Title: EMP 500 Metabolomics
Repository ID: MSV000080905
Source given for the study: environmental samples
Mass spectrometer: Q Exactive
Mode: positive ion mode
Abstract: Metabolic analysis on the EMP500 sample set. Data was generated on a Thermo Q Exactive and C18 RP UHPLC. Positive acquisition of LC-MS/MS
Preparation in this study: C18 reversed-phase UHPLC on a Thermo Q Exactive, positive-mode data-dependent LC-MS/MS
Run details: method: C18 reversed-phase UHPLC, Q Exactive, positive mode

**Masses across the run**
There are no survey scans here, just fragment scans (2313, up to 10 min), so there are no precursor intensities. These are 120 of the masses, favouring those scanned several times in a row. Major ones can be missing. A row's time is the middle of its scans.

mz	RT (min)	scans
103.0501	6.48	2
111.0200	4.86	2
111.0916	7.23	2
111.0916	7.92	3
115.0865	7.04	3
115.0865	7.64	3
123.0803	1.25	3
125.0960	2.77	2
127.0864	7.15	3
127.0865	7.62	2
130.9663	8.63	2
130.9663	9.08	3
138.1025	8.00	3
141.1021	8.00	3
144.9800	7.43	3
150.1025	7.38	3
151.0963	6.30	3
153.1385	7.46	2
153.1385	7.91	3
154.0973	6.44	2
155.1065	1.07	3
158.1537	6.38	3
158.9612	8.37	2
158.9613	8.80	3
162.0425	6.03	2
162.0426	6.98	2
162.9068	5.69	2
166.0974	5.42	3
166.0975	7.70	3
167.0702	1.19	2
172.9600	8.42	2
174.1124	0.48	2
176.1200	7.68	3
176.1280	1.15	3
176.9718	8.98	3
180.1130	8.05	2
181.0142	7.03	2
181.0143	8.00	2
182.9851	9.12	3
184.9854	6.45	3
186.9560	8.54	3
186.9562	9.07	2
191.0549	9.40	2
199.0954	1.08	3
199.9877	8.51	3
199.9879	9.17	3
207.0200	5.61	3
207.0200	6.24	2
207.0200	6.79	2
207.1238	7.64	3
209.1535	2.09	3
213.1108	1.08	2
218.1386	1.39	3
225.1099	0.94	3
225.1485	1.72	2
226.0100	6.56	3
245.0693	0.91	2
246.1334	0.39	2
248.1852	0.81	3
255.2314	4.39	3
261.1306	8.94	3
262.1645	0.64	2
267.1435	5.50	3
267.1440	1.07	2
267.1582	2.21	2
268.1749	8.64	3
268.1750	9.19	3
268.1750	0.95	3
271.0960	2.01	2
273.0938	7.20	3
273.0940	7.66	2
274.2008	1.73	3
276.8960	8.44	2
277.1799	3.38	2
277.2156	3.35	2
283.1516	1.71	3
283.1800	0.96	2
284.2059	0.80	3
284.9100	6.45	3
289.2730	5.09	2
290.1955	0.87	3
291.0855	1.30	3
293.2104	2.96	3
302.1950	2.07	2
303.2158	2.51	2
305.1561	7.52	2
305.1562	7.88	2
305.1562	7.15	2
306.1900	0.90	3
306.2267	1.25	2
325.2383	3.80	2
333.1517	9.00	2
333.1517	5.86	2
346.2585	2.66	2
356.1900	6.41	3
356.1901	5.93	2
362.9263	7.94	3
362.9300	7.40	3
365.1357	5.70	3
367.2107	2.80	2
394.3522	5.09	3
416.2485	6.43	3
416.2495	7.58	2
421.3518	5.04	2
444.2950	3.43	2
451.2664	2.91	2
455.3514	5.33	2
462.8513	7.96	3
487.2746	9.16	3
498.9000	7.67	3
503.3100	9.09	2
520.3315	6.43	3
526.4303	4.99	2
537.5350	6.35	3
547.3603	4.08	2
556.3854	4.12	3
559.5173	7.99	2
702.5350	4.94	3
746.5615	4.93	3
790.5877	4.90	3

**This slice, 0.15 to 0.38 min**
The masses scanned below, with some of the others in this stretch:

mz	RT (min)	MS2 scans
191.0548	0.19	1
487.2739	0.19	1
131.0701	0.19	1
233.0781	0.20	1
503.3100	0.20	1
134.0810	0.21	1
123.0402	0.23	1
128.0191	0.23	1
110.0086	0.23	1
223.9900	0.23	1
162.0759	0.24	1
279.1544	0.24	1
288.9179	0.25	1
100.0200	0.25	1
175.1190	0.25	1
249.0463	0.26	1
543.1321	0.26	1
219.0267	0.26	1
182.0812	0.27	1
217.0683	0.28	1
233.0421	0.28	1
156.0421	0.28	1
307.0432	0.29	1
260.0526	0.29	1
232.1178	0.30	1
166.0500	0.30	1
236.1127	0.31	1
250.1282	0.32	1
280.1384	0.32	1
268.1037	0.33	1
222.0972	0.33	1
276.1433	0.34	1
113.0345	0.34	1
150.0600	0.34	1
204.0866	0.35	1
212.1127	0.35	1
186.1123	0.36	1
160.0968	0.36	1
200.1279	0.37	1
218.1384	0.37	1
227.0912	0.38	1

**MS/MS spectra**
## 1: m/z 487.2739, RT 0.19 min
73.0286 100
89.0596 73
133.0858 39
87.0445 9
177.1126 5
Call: Tentative composition C21H43O12+.
Ranked candidates for C21H42O12 [M+H]+: O=COCCOCCOCCOCCOCCOCCOCCOCCOCCOCCO (in silico): 0.14 | none of these: 0.86
Peak formulas, by exact mass: 73.0286 C3H5O2+ | 87.0445 C4H7O2+ | 89.0596 C4H9O2+ | 133.0858 C6H13O3+ | 177.1126 C8H17O4+

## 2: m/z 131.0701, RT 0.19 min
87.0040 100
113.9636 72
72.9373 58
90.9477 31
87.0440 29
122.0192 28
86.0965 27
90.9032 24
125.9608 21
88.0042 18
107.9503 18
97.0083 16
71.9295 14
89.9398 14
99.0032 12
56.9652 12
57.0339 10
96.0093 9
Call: By mass alone: 87.0440 C4H7O2+, 57.0339 C3H5O+.

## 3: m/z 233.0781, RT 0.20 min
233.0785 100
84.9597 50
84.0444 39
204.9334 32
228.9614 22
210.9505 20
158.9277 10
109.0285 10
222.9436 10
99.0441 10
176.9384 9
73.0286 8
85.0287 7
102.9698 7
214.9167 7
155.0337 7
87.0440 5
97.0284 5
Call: The ion is C11H14NaO4+. Another ion of the same compound would help confirm this.

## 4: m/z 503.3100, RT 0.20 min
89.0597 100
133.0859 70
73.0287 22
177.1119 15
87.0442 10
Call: Tentative formulas, best first: C28H43N2O6+, score 0.20. By mass alone: 133.0859 C6H13O3+, 89.0597 C4H9O2+, 87.0442 C4H7O2+, 73.0287 C3H5O2+. Commonly read as 133.0859 (polyethylene glycol unit), 89.0597 (polyethylene glycol unit), though other structures fit.

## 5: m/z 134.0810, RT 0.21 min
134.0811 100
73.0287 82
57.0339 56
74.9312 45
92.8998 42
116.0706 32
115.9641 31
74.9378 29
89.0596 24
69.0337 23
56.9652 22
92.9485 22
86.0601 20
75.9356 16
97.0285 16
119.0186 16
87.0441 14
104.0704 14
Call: The ion is C5H12NO3+.

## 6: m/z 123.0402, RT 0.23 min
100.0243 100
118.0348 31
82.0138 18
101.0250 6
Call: Reads as magnesium adduct ion (MgC4H7N2O+).

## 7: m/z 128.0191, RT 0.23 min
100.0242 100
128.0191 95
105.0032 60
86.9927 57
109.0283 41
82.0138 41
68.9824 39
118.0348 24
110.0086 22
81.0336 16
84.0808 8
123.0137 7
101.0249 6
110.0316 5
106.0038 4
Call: Reads as magnesium adduct ion (MgC3H6NO3+).

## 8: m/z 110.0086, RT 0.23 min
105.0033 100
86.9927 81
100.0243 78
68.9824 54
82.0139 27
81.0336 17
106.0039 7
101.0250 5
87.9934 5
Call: Reads as magnesium adduct ion (MgC3H4NO2+).

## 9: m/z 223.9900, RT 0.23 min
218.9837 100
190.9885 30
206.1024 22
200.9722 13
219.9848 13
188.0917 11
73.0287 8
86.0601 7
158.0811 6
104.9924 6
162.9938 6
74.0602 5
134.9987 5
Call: Likely inorganic or metal-containing ion. This scan alone may not settle the call.

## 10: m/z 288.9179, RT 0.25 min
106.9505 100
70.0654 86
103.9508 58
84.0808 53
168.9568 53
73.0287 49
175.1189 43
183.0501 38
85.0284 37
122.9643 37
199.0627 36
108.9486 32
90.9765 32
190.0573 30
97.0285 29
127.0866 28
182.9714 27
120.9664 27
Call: Likely inorganic or metal-containing ion. This scan alone may not settle the call.

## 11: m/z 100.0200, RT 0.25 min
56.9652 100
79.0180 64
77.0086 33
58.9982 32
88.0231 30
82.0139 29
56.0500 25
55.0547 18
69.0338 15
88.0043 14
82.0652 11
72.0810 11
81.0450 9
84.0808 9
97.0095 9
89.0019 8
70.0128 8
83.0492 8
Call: No annotation.

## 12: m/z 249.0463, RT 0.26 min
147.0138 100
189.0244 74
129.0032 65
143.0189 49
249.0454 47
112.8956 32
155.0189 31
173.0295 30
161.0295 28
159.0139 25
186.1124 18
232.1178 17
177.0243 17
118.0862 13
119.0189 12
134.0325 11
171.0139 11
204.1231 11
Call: Mass differences fit C2H4O2 to 189.0244.

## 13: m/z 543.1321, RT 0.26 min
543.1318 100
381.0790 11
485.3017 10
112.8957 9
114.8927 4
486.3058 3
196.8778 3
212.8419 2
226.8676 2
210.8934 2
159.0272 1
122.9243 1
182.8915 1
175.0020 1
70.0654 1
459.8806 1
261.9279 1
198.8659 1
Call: The ion is C21H28NaO15+. This scan alone may not settle the call.

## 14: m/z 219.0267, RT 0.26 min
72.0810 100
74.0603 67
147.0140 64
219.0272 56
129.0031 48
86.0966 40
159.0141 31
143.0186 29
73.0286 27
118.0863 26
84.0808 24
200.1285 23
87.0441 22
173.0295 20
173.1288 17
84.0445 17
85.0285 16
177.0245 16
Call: By mass alone: 85.0285 C4H5O2+, 84.0445 C4H6NO+, 74.0603 C3H8NO+, 73.0286 C3H5O2+. Commonly read as 84.0445 (glutamate or glutamine fragment), though other structures fit.

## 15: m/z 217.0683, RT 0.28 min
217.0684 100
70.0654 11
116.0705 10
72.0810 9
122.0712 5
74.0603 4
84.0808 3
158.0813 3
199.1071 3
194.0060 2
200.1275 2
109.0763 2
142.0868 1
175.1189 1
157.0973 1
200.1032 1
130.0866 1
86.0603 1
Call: By mass alone: 122.0712 C6H8N3+, 109.0763 C6H9N2+, 86.0603 C4H8NO+, 74.0603 C3H8NO+, 70.0654 C4H8N+. Commonly read as 70.0654 (proline immonium), though other structures fit.

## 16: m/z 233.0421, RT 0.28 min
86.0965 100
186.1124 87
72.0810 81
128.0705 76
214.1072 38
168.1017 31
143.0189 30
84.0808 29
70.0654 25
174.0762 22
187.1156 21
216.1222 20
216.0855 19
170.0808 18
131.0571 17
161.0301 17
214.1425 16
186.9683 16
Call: By mass alone: 128.0705 C6H10NO2+, 84.0808 C5H10N+, 72.0810 C4H10N+, 70.0654 C4H8N+. Commonly read as 84.0808 (lysine or pipecolate immonium), 70.0654 (proline immonium), though other structures fit.

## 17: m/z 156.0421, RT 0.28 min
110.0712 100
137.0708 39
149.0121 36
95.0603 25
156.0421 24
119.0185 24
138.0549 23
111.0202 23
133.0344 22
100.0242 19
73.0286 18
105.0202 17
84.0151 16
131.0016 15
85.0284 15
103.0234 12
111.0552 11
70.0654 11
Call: Tentative composition C3H11NO4P+. This scan alone may not settle the call. Some main peaks are unassigned, so the spectrum may be mixed.

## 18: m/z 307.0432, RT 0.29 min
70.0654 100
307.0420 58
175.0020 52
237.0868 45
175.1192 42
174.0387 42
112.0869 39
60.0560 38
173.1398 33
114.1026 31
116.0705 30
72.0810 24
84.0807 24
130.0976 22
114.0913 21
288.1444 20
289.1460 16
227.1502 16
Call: Mass differences fit C5H8O4 to 175.0020. By mass alone: 116.0705 C5H10NO2+, 112.0869 C5H10N3+, 84.0807 C5H10N+, 72.0810 C4H10N+, 70.0654 C4H8N+. Commonly read as 84.0807 (lysine or pipecolate immonium), 70.0654 (proline immonium), though other structures fit.

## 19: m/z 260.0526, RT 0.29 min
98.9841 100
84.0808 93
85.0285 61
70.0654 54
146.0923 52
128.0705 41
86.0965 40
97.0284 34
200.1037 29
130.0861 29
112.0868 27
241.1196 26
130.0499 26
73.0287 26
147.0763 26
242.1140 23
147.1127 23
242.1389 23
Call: Likely formula C8H15NO6 ([M+K]+, ion C8H15KNO6+). Class: Organooxygen compounds. Another ion of the same compound would help confirm this.
Peak formulas, by exact mass: 70.0654 C4H8N+ | 73.0287 C3H5O2+ | 84.0808 C5H10N+ | 85.0285 C4H5O2+ | 86.0965 C5H12N+ | 97.0284 C5H5O2+ | 98.9841 C2H4KO2+ | 128.0705 C6H10NO2+ | 130.0499 C5H8NO3+ | 130.0861 C6H12NO2+

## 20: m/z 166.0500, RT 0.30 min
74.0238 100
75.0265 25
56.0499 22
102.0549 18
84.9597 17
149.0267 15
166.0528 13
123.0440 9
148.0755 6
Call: Tentative composition C8H8NO3+. This spectrum alone may not be enough to confirm it.
Ranked candidates for C8H7NO3 [M+H]+: Coixol, COc1ccc2nc(O)oc2c1: 0.15 | 5-methoxy-3H-1,3-benzoxazol-2-one, COc1ccc2oc(=O)[nH]c2c1: 0.03 | none of these: 0.82
Peak formulas, by exact mass: 74.0238 C2H4NO2+ | 123.0440 C7H7O2+

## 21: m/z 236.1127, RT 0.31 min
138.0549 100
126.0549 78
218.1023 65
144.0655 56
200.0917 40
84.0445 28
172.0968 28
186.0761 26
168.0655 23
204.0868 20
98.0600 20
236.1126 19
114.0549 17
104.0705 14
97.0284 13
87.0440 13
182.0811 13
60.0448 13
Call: Likely formula C9H17NO6 ([M+H]+, ion C9H18NO6+). Class: Organooxygen compounds.
Peak formulas, by exact mass: 60.0448 C2H6NO+ | 84.0445 C4H6NO+ | 87.0440 C4H7O2+ | 97.0284 C5H5O2+ | 98.0600 C5H8NO+ | 104.0705 C4H10NO2+ | 114.0549 C5H8NO2+ | 126.0549 C6H8NO2+ | 138.0549 C7H8NO2+ | 144.0655 C6H10NO3+ | 168.0655 C8H10NO3+ | 172.0968 C8H14NO3+ | 182.0811 C9H12NO3+ | 186.0761 C8H12NO4+ | 200.0917 C9H14NO4+ | 204.0868 C8H14NO5+ | 218.1023 C9H16NO5+ | 236.1126 C9H18NO6+ (precursor)

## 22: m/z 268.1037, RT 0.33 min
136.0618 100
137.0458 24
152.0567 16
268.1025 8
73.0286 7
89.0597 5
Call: [M+H]+ of C10H13N5O4; best candidate, uncertain: Adenosine, Nc1ncnc2c1ncn2C1OC(CO)C(O)C1O. Class: Purine nucleosides.
Ranked candidates for C10H13N5O4 [M+H]+: Adenosine, Nc1ncnc2c1ncn2C1OC(CO)C(O)C1O: 0.66 | none of these: 0.34
Peak formulas, by exact mass: 73.0286 C3H5O2+ | 89.0597 C4H9O2+ | 136.0618 C5H6N5+ | 137.0458 C5H5N4O+ | 152.0567 C5H6N5O+ | 268.1025 C10H14N5O4+ (precursor)

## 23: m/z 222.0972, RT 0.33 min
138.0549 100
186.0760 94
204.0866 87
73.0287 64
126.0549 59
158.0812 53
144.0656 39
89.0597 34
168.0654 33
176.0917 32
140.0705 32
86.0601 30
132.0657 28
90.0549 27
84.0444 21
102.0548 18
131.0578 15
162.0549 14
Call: Appears at about the same time as scan 19, and the two masses fit one molecule, C8H15NO6, as [M+K]+ there and [M+H]+ here. That would make the ion C8H16NO6+.
Ranked candidates for C8H15NO6 [M+H]+: N-Acetyl-D-Mannosamine, CC(=O)NC(C=O)C(O)C(O)C(O)CO: 0.11 | N-acetylglucosamine, CC(=O)NC1C(O)OC(CO)C(O)C1O: 0.10 | CN(C=O)C1C(O)OC(CO)C(O)C1O: 0.04 | none of these: 0.75
Peak formulas, by exact mass: 73.0287 C3H5O2+ | 84.0444 C4H6NO+ | 86.0601 C4H8NO+ | 89.0597 C4H9O2+ | 90.0549 C3H8NO2+ | 102.0548 C4H8NO2+ | 126.0549 C6H8NO2+ | 132.0657 C5H10NO3+ | 138.0549 C7H8NO2+ | 140.0705 C7H10NO2+ | 144.0656 C6H10NO3+ | 158.0812 C7H12NO3+ | 168.0654 C8H10NO3+ | 176.0917 C7H14NO4+ | 186.0760 C8H12NO4+ | 204.0866 C8H14NO5+

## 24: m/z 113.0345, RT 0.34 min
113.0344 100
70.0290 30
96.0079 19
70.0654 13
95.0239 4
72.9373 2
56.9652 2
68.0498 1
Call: Putatively Uracil (C4H4N2O2, [M+H]+): O=c1cc[nH]c(=O)[nH]1. Class: Organoheterocyclic compounds / Diazines.
Peak formulas, by exact mass: 70.0290 C3H4NO+ | 95.0239 C4H3N2O+ | 96.0079 C4H2NO2+ | 113.0344 C4H5N2O2+ (precursor)

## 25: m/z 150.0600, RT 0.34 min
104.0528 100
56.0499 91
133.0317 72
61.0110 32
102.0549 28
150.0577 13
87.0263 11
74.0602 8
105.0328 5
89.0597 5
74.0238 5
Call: Likely formula C5H11NO2S ([M+H]+, ion C5H12NO2S+). Class: Carboxylic acids and derivatives.
Ranked candidates for C5H11NO2S [M+H]+: Methionine, CSCCC(N)C(=O)O: 0.15 | none of these: 0.85
Peak formulas, by exact mass: 56.0499 C3H6N+ | 61.0110 C2H5S+ | 74.0238 C2H4NO2+ | 74.0602 C3H8NO+ | 87.0263 C4H7S+ | 89.0597 C4H9O2+ | 102.0549 C4H8NO2+ | 104.0528 C4H10NS+ | 133.0317 C5H9O2S+ | 150.0577 C5H12NO2S+ (precursor)

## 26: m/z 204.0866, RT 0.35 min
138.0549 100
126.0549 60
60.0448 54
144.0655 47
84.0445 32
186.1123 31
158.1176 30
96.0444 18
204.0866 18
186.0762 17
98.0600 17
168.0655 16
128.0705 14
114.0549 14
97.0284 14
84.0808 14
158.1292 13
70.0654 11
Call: Tentatively N-acetylglucosamine, CC(=O)NC1C(O)OC(CO)C(O)C1O or a related isomer (C8H15NO6, [M+H-H2O]+).
Ranked candidates: N-acetylglucosamine, CC(=O)NC1C(O)OC(CO)C(O)C1O as [M+H-H2O]+: 0.23 | CC(=O)NC1C2COC(O2)C(O)C1O as [M+H]+: 0.03 | none of these: 0.74
Peak formulas, by exact mass: 60.0448 C2H6NO+ | 70.0654 C4H8N+ | 84.0445 C4H6NO+ | 84.0808 C5H10N+ | 96.0444 C5H6NO+ | 97.0284 C5H5O2+ | 98.0600 C5H8NO+ | 114.0549 C5H8NO2+ | 126.0549 C6H8NO2+ | 128.0705 C6H10NO2+ | 138.0549 C7H8NO2+ | 144.0655 C6H10NO3+ | 168.0655 C8H10NO3+ | 186.0762 C8H12NO4+ | 204.0866 C8H14NO5+ (precursor)

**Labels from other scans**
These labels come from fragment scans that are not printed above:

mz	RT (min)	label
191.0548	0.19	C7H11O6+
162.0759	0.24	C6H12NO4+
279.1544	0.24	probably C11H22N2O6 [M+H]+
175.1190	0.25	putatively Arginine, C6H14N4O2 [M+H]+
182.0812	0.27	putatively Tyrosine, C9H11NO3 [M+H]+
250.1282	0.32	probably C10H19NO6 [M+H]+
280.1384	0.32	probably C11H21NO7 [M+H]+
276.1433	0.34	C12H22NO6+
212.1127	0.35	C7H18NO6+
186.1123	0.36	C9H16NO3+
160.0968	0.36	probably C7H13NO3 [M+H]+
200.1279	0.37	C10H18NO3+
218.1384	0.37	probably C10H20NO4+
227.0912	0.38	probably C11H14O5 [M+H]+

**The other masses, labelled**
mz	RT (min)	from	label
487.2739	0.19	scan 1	tentatively C21H43O12+
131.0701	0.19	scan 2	not assigned
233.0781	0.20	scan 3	probably C11H14NaO4+
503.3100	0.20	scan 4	not assigned
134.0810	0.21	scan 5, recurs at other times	probably C5H12NO3+ (perhaps background, or a peak's tail)
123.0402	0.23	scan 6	probably a magnesium adduct ion
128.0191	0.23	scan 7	probably a magnesium adduct ion
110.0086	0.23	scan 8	probably a magnesium adduct ion
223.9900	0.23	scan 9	probably an inorganic or metal-containing ion
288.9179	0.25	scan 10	probably an inorganic or metal-containing ion
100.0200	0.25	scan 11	not assigned
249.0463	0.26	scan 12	not assigned
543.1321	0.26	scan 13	probably C21H28NaO15+
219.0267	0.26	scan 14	not assigned
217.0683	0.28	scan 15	not assigned
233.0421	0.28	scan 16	not assigned
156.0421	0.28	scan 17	tentatively C3H11NO4P+ (the spectrum may be mixed)
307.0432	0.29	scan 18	not assigned
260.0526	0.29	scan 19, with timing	probably [M+K]+ of the molecule that gives 222.0972 (C8H15NO6)
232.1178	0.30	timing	probably [M+H-H2O]+ of the molecule that gives 250.1282 (C10H19NO6)
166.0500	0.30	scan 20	tentatively C8H8NO3+
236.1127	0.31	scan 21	probably C9H17NO6 [M+H]+
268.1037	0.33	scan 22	tentatively Adenosine, C10H13N5O4 [M+H]+
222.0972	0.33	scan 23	probably C8H15NO6 [M+H]+
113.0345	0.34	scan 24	putatively Uracil, C4H4N2O2 [M+H]+
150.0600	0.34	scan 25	probably C5H11NO2S [M+H]+
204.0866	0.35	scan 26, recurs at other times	tentatively N-acetylglucosamine or an isomer, C8H15NO6 [M+H-H2O]+ (perhaps background, or a peak's tail)

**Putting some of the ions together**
- At 0.32 min, 2 masses probably come from one molecule, C10H19NO6: 250.1282 [M+H]+ and 232.1178 [M+H-H2O]+.
- At 0.33 min, 2 masses probably come from one molecule, C8H15NO6: 222.0972 [M+H]+ and 260.0526 [M+K]+.